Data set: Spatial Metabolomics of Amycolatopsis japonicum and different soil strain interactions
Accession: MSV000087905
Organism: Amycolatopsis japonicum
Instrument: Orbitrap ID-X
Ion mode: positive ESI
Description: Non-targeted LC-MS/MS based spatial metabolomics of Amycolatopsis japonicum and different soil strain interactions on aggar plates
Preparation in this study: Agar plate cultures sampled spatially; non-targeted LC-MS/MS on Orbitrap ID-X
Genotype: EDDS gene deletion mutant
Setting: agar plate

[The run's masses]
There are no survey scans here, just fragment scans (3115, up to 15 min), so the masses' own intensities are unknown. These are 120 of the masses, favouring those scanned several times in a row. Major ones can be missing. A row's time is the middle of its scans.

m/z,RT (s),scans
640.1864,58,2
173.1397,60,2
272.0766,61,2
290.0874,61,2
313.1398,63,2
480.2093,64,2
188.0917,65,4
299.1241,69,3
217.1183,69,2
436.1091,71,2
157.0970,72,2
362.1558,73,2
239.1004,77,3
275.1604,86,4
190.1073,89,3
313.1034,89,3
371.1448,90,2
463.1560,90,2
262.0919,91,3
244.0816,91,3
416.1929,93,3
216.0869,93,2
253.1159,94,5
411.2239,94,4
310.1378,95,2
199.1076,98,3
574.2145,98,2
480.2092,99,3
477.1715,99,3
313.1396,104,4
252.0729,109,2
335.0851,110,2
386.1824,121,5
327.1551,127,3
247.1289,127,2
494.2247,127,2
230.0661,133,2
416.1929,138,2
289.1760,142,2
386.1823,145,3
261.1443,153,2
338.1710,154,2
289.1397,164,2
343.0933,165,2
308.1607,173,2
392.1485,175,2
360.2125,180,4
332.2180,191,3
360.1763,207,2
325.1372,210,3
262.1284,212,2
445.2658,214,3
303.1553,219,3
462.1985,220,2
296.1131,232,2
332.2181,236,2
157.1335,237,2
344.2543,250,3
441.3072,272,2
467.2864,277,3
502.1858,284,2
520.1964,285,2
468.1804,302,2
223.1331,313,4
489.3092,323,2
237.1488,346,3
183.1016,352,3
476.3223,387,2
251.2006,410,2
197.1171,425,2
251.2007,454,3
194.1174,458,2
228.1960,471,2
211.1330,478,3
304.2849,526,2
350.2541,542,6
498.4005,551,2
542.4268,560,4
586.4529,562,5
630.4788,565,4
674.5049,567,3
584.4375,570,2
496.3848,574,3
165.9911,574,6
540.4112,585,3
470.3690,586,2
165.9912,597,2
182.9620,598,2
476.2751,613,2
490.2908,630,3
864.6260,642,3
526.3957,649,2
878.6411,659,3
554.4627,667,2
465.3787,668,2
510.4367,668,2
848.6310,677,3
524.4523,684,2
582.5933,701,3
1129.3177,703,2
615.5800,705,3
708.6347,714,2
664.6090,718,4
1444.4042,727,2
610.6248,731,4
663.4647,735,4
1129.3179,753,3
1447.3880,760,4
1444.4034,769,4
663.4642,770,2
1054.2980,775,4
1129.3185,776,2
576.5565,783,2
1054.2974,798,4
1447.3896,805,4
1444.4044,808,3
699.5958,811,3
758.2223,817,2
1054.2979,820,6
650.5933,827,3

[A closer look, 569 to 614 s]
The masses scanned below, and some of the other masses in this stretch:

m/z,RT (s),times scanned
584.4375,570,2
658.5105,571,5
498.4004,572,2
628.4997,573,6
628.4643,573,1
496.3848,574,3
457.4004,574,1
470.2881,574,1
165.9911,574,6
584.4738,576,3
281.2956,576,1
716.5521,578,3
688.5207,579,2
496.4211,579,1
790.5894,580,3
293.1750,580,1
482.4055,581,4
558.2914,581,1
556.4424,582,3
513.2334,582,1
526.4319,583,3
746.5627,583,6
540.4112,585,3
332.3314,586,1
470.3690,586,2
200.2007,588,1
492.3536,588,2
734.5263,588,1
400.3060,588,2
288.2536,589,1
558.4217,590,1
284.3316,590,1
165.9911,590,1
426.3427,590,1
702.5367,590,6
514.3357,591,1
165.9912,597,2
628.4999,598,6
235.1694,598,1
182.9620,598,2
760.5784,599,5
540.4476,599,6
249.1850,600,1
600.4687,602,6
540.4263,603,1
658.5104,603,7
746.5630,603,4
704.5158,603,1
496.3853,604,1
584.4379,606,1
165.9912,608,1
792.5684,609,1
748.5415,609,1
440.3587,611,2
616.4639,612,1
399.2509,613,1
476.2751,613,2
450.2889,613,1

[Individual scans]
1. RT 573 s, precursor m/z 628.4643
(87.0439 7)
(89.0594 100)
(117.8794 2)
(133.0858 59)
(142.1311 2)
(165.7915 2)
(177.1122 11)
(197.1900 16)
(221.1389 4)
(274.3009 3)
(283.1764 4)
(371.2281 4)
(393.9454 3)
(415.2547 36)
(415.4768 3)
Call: Likely formula C31H62O11 ([M+NH4]+, ion C31H66NO11+). Estimated probability 0.98.
Peaks: 221.1389 C10H21O5+; 197.1900 C13H25O+; 177.1122 C8H17O4+; 133.0858 C6H13O3+; 89.0594 C4H9O2+; 87.0439 C4H7O2+

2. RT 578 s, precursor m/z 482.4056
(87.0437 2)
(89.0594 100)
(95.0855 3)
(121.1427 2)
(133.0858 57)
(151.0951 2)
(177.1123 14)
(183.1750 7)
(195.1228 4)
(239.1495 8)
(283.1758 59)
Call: Likely formula C25H52O7 ([M+NH4]+, ion C25H56NO7+). Estimated probability 0.88. Class: Organooxygen compounds.
Peaks: 239.1495 C10H23O6+; 195.1228 C8H19O5+; 183.1750 C12H23O+
Chance of each structure for C25H52O7 [M+NH4]+: CCCCCCCCCCCCCOCCOCCOCCOCCOCCOCCO, p=0.27; CCCCCCCCCCCC(C)OCCOCCOCCOCCOCCOCCO (in silico), p=0.08; not listed, p=0.65

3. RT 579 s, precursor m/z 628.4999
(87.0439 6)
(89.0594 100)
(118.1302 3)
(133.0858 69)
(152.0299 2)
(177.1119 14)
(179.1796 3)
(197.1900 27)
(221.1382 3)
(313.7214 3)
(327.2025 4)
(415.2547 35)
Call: [M+NH4]+ of C32H66O10; a weak lead is CCCCCCCCCCCCCCOCCOCCOCCOCCOCCOCCOCCOCCOCCO or something close to it. Estimated probability 0.65. Class: Organooxygen compounds.
Peaks: 197.1900 C13H25O+; 177.1119 C8H17O4+; 133.0858 C6H13O3+; 89.0594 C4H9O2+; 87.0439 C4H7O2+

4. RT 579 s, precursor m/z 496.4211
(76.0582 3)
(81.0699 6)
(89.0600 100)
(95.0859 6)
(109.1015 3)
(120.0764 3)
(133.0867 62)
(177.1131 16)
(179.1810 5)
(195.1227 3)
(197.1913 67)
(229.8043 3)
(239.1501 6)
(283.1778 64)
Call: Fragments with one fitting formula: 95.0859 C7H11+, 89.0600 C4H9O2+, 81.0699 C6H9+. Often a marker: 89.0600 (polyethylene glycol unit); isomers are possible.

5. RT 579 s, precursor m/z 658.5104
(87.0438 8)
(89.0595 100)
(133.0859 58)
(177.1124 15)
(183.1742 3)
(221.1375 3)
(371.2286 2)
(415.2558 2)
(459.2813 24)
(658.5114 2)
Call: Likely formula C33H68O11 ([M+NH4]+, ion C33H72NO11+). Estimated probability 0.78. Class: Organooxygen compounds.
Peaks: 658.5114 C33H72NO11+ (precursor); 177.1124 C8H17O4+; 133.0859 C6H13O3+; 89.0595 C4H9O2+; 87.0438 C4H7O2+
Chance of each structure for C33H68O11 [M+NH4]+: C13-Alcohol-10-ethoxylate, CCCCCCCCCCCCCOCCOCCOCCOCCOCCOCCOCCOCCOCCOCCO, p=0.23; CCCCCCCCCCCC(C)OCCOCCOCCOCCOCCOCCOCCOCCOCCOCCO, p=0.20; CC(C)CCCCCCCCCCOCCOCCOCCOCCOCCOCCOCCOCCOCCOCCO, p=0.05; not listed, p=0.52

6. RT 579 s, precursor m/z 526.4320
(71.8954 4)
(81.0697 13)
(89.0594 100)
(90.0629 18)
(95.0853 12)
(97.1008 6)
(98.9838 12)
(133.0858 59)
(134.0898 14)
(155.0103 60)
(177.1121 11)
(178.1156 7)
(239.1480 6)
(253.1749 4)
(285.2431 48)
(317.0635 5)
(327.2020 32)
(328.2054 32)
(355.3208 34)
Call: Likely formula C27H56O8 ([M+NH4]+, ion C27H60NO8+). Estimated probability 0.92. Class: Organooxygen compounds. This scan alone may not settle the call.
Peaks: 327.2020 C14H31O8+ (loss of C13H29N); 239.1480 C10H23O6+; 97.1008 C7H13+; 95.0853 C7H11+; 81.0697 C6H9+
Chance of each structure for C27H56O8 [M+NH4]+: CCCCCCCCCCCCCOCCOCCOCCOCCOCCOCCOCCO, p=0.17; CCCCCCCCCCCC(C)OCCOCCOCCOCCOCCOCCOCCO (in silico), p=0.09; not listed, p=0.74

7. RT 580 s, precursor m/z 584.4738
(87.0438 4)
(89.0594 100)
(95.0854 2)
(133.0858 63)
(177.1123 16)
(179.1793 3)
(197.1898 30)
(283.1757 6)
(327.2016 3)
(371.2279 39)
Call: [M+NH4]+ of C30H62O9; a weak lead is CCCCCCCCCCCCCCOCCOCCOCCOCCOCCOCCOCCOCCO or something close to it. Estimated probability 0.59. Class: Organooxygen compounds.
Peaks: 371.2279 C16H35O9+; 283.1757 C12H27O7+; 197.1898 C13H25O+; 177.1123 C8H17O4+; 133.0858 C6H13O3+; 89.0594 C4H9O2+

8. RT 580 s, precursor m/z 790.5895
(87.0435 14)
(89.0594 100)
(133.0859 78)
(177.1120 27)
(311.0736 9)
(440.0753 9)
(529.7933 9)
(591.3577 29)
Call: Likely formula C39H80O14 ([M+NH4]+, ion C39H84NO14+). Estimated probability 0.75. Class: Organooxygen compounds.
Peaks: 591.3577 C26H55O14+ (loss of C13H29N); 177.1120 C8H17O4+; 133.0859 C6H13O3+; 89.0594 C4H9O2+; 87.0435 C4H7O2+

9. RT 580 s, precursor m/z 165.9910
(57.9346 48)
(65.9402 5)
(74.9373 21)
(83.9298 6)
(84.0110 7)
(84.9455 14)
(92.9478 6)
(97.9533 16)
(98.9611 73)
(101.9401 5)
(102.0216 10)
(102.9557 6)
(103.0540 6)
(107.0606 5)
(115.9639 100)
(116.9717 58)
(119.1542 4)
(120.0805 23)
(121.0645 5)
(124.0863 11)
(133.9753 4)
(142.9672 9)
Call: Reads as inorganic or metal-containing ion. Estimated probability 0.80.

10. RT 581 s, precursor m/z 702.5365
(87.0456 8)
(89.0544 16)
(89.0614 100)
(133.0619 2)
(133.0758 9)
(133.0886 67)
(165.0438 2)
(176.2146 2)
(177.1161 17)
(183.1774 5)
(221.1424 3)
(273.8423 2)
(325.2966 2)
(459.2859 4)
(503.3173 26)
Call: Best ion formula, uncertain: C35H76NO12+. Some main peaks are unassigned, so the spectrum may be mixed.

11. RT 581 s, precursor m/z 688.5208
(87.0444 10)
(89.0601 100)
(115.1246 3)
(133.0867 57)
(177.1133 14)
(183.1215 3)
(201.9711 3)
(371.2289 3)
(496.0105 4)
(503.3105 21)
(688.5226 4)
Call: Fragments with one fitting formula: 89.0601 C4H9O2+, 87.0444 C4H7O2+. Often a marker: 89.0601 (polyethylene glycol unit); isomers are possible.

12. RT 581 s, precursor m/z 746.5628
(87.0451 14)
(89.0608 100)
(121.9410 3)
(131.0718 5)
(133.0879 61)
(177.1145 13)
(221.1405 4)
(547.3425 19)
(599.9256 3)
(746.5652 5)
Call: Best ion formula, uncertain: C37H80NO13+. This scan alone may not settle the call.

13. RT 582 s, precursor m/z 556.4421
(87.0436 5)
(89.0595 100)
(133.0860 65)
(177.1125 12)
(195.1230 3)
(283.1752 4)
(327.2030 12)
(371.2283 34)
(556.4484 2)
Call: [M+NH4]+ of C28H58O9; probably Octaethylene glycol monododecyl ether, CCCCCCCCCCCCOCCOCCOCCOCCOCCOCCOCCOCCO or a near isomer. Estimated probability 0.71. Class: Organooxygen compounds.
Peaks: 371.2283 C16H35O9+ (loss of C12H27N); 177.1125 C8H17O4+; 133.0860 C6H13O3+; 89.0595 C4H9O2+; 87.0436 C4H7O2+

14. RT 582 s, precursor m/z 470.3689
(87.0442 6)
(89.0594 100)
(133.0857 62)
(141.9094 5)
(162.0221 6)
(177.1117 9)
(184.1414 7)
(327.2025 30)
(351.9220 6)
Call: [M+NH4]+ of C23H48O8; best candidate, uncertain: CCCCCCCCCOCCOCCOCCOCCOCCOCCOCCO. Estimated probability 0.59. Class: Organooxygen compounds.
Peaks: 177.1117 C8H17O4+; 133.0857 C6H13O3+; 89.0594 C4H9O2+; 87.0442 C4H7O2+
Chance of each structure for C23H48O8 [M+NH4]+: CCCCCCCCCOCCOCCOCCOCCOCCOCCOCCO, p=0.59; not listed, p=0.41

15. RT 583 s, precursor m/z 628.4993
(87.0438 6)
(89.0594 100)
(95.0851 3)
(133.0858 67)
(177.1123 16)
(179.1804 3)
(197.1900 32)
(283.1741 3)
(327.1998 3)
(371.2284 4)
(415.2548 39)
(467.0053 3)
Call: [M+NH4]+ of C32H66O10; a weak lead is CCCCCCCCCCCCCCOCCOCCOCCOCCOCCOCCOCCOCCOCCO or something close to it. Estimated probability 0.64. Class: Organooxygen compounds.
Peaks: 197.1900 C13H25O+; 177.1123 C8H17O4+; 133.0858 C6H13O3+; 89.0594 C4H9O2+; 87.0438 C4H7O2+

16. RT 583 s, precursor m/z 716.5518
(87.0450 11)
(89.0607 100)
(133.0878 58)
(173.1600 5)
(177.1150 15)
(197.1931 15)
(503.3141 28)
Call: Best ion formula, uncertain: C36H78NO12+. This spectrum alone may not be enough to confirm it.

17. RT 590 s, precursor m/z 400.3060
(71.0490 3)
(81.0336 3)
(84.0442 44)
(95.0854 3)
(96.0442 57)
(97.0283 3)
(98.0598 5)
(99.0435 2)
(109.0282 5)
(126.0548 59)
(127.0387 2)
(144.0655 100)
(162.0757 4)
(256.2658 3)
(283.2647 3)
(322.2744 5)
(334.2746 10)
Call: The ion is C22H42NO5+. Estimated probability 1.00.
Peaks: 334.2746 C21H36NO2+; 322.2744 C20H36NO2+ (loss of C2H6O3); 162.0757 C6H12NO4+; 144.0655 C6H10NO3+; 126.0548 C6H8NO2+; 109.0282 C6H5O2+; 98.0598 C5H8NO+; 96.0442 C5H6NO+; 84.0442 C4H6NO+

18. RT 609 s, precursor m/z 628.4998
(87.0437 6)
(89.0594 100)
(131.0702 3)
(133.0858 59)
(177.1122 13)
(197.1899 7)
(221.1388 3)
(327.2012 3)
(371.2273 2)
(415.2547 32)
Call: [M+NH4]+ of C32H66O10; a weak lead is CCCCCCCCCCCCCCOCCOCCOCCOCCOCCOCCOCCOCCOCCO or something close to it. Estimated probability 0.65. Class: Organooxygen compounds.
Peaks: 197.1899 C13H25O+; 177.1122 C8H17O4+; 133.0858 C6H13O3+; 89.0594 C4H9O2+; 87.0437 C4H7O2+

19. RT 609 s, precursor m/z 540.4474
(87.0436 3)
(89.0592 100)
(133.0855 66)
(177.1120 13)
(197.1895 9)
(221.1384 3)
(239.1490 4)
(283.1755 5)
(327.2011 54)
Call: [M+NH4]+ of C28H58O8; a weak lead is CCCCCCCCCCCCCCOCCOCCOCCOCCOCCOCCOCCO or something close to it. Estimated probability 0.60. Class: Organooxygen compounds.
Peaks: 327.2011 C14H31O8+; 283.1755 C12H27O7+; 197.1895 C13H25O+

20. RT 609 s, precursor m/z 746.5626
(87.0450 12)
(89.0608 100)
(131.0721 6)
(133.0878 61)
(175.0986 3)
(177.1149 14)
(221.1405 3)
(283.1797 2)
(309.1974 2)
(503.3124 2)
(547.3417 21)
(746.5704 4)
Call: Best ion formula, uncertain: C37H80NO13+. This spectrum alone may not be enough to confirm it.

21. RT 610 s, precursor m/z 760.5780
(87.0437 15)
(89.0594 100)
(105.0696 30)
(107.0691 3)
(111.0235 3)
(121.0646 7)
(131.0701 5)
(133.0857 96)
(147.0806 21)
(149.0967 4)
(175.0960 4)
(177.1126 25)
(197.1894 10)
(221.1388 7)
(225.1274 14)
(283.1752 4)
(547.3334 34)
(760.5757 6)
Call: Likely formula C38H78O13 ([M+NH4]+, ion C38H82NO13+). Estimated probability 0.74. Class: Organooxygen compounds. This scan alone may not settle the call.
Peaks: 760.5757 C38H82NO13+ (precursor); 547.3334 C24H51O13+; 283.1752 C12H27O7+; 225.1274 C16H17O+; 221.1388 C10H21O5+; 197.1894 C13H25O+; 177.1126 C8H17O4+; 175.0960 C8H15O4+; 147.0806 C10H11O+; 133.0857 C6H13O3+; 131.0701 C6H11O3+; 121.0646 C8H9O+; 105.0696 C8H9+; 89.0594 C4H9O2+; 87.0437 C4H7O2+
Chance of each structure for C38H78O13 [M+NH4]+: CCCCCCCCCCCCCCOCCOCCOCCOCCOCCOCCOCCOCCOCCOCCOCCOCCO, p=0.26; not listed, p=0.74

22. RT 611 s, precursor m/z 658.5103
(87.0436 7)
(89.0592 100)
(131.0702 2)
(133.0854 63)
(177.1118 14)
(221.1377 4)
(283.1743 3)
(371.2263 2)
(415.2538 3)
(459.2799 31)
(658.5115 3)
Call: Likely formula C33H68O11 ([M+NH4]+, ion C33H72NO11+). Estimated probability 0.78. Class: Organooxygen compounds.
Peaks: 658.5115 C33H72NO11+ (precursor); 459.2799 C20H43O11+ (loss of C13H29N); 177.1118 C8H17O4+; 133.0854 C6H13O3+; 89.0592 C4H9O2+; 87.0436 C4H7O2+
Chance of each structure for C33H68O11 [M+NH4]+: C13-Alcohol-10-ethoxylate, CCCCCCCCCCCCCOCCOCCOCCOCCOCCOCCOCCOCCOCCOCCO, p=0.23; CCCCCCCCCCCC(C)OCCOCCOCCOCCOCCOCCOCCOCCOCCOCCO, p=0.20; CC(C)CCCCCCCCCCOCCOCCOCCOCCOCCOCCOCCOCCOCCOCCO, p=0.05; not listed, p=0.52

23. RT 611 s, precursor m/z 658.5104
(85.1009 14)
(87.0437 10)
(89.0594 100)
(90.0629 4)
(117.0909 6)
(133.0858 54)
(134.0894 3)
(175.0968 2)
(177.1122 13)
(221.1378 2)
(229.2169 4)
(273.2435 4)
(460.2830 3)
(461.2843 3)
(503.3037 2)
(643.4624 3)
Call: [M+NH4]+ of C33H68O11; a weak lead is C13-Alcohol-10-ethoxylate, CCCCCCCCCCCCCOCCOCCOCCOCCOCCOCCOCCOCCOCCOCCO or something close to it. Estimated probability 0.52. Class: Organooxygen compounds.
Peaks: 177.1122 C8H17O4+; 133.0858 C6H13O3+; 117.0909 C6H13O2+; 89.0594 C4H9O2+; 87.0437 C4H7O2+; 85.1009 C6H13+
Chance of each structure for C33H68O11 [M+NH4]+: C13-Alcohol-10-ethoxylate, CCCCCCCCCCCCCOCCOCCOCCOCCOCCOCCOCCOCCOCCOCCO, p=0.23; CC(C)CCCCCCCCCCOCCOCCOCCOCCOCCOCCOCCOCCOCCOCCO, p=0.05; not listed, p=0.72

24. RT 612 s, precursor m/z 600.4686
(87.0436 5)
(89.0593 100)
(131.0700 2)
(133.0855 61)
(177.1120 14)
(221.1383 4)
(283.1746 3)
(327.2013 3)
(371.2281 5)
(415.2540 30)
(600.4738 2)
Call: [M+NH4]+ of C30H62O10; probably Polidocanol, CCCCCCCCCCCCOCCOCCOCCOCCOCCOCCOCCOCCOCCO or a near isomer. Estimated probability 0.86. Class: Organooxygen compounds.
Peaks: 600.4738 C30H66NO10+ (precursor); 415.2540 C18H39O10+ (loss of C12H27N); 371.2281 C16H35O9+; 177.1120 C8H17O4+; 133.0855 C6H13O3+; 89.0593 C4H9O2+; 87.0436 C4H7O2+

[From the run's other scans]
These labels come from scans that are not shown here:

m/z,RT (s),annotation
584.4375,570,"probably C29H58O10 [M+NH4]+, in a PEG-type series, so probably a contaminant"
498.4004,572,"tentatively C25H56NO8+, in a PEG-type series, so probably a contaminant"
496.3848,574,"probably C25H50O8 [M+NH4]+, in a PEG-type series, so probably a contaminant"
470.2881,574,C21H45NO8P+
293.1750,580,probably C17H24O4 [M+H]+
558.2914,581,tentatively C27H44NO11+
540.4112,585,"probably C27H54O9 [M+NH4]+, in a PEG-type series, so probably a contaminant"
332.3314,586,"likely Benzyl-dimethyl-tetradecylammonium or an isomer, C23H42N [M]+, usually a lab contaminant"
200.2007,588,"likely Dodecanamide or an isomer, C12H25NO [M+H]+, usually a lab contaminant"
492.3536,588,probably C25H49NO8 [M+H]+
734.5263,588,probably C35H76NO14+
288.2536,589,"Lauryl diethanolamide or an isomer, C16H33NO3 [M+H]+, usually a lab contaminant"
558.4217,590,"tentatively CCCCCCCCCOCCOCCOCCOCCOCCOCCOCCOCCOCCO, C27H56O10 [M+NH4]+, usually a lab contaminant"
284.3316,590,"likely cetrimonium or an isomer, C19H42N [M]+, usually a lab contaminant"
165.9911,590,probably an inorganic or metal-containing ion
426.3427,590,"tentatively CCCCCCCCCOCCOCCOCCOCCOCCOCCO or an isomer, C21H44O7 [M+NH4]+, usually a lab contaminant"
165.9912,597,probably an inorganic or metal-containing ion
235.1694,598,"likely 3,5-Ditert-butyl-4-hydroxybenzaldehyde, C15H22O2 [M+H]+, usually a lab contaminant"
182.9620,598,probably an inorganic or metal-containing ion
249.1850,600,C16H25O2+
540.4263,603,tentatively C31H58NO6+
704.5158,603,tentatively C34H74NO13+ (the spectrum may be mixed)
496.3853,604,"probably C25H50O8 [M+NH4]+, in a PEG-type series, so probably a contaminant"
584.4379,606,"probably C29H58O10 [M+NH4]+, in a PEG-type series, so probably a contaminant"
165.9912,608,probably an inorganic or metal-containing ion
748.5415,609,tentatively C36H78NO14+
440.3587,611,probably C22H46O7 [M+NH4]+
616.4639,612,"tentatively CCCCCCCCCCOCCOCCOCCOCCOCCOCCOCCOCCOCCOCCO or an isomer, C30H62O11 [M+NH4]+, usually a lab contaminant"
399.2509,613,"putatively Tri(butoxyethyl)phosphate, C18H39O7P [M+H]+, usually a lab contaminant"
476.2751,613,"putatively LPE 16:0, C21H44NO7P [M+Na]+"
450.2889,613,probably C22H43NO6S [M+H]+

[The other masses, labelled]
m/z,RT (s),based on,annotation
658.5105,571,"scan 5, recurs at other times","probably C33H68O11 [M+NH4]+ (perhaps background, or a peak's tail)"
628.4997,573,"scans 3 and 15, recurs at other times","tentatively CCCCCCCCCCCCCCOCCOCCOCCOCCOCCOCCOCCOCCOCCO or an isomer, C32H66O10 [M+NH4]+, usually a lab contaminant (perhaps background, or a peak's tail)"
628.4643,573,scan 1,"probably C31H62O11 [M+NH4]+, in a PEG-type series, so probably a contaminant"
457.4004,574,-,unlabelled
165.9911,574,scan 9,probably an inorganic or metal-containing ion
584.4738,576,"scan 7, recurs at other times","tentatively CCCCCCCCCCCCCCOCCOCCOCCOCCOCCOCCOCCOCCO or an isomer, C30H62O9 [M+NH4]+, usually a lab contaminant (perhaps background, or a peak's tail)"
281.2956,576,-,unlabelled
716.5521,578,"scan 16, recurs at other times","tentatively C36H78NO12+ (perhaps background, or a peak's tail)"
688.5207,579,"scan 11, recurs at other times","unlabelled (perhaps background, or a peak's tail)"
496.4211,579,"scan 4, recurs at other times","unlabelled (perhaps background, or a peak's tail)"
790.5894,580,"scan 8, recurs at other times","probably C39H80O14 [M+NH4]+ (perhaps background, or a peak's tail)"
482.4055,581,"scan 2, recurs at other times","probably C25H52O7 [M+NH4]+ (perhaps background, or a peak's tail)"
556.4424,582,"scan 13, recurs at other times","likely Octaethylene glycol monododecyl ether or an isomer, C28H58O9 [M+NH4]+, usually a lab contaminant (perhaps background, or a peak's tail)"
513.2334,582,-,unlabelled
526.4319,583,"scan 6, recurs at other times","probably C27H56O8 [M+NH4]+ (perhaps background, or a peak's tail)"
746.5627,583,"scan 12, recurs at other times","tentatively C37H80NO13+ (perhaps background, or a peak's tail)"
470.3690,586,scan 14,"tentatively CCCCCCCCCOCCOCCOCCOCCOCCOCCOCCO, C23H48O8 [M+NH4]+, usually a lab contaminant"
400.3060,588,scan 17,C22H42NO5+
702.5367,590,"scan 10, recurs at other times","tentatively C35H76NO12+ (the spectrum may be mixed) (perhaps background, or a peak's tail)"
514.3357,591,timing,probably [M+Na]+ of the molecule that gives 492.3536 (C25H49NO8)
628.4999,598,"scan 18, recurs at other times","tentatively CCCCCCCCCCCCCCOCCOCCOCCOCCOCCOCCOCCOCCOCCO or an isomer, C32H66O10 [M+NH4]+, usually a lab contaminant (perhaps background, or a peak's tail)"
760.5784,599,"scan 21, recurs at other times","probably C38H78O13 [M+NH4]+ (perhaps background, or a peak's tail)"
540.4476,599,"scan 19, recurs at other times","tentatively CCCCCCCCCCCCCCOCCOCCOCCOCCOCCOCCOCCO or an isomer, C28H58O8 [M+NH4]+, usually a lab contaminant (perhaps background, or a peak's tail)"
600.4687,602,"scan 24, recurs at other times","likely Polidocanol or an isomer, C30H62O10 [M+NH4]+, usually a lab contaminant (perhaps background, or a peak's tail)"
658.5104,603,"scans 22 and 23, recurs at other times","tentatively C13-Alcohol-10-ethoxylate or an isomer, C33H68O11 [M+NH4]+, usually a lab contaminant (perhaps background, or a peak's tail)"
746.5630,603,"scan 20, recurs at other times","tentatively C37H80NO13+ (perhaps background, or a peak's tail)"
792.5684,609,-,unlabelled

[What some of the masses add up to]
- At 588 s, 2 masses probably come from one molecule, C25H49NO8: 492.3536 [M+H]+ and 514.3357 [M+Na]+.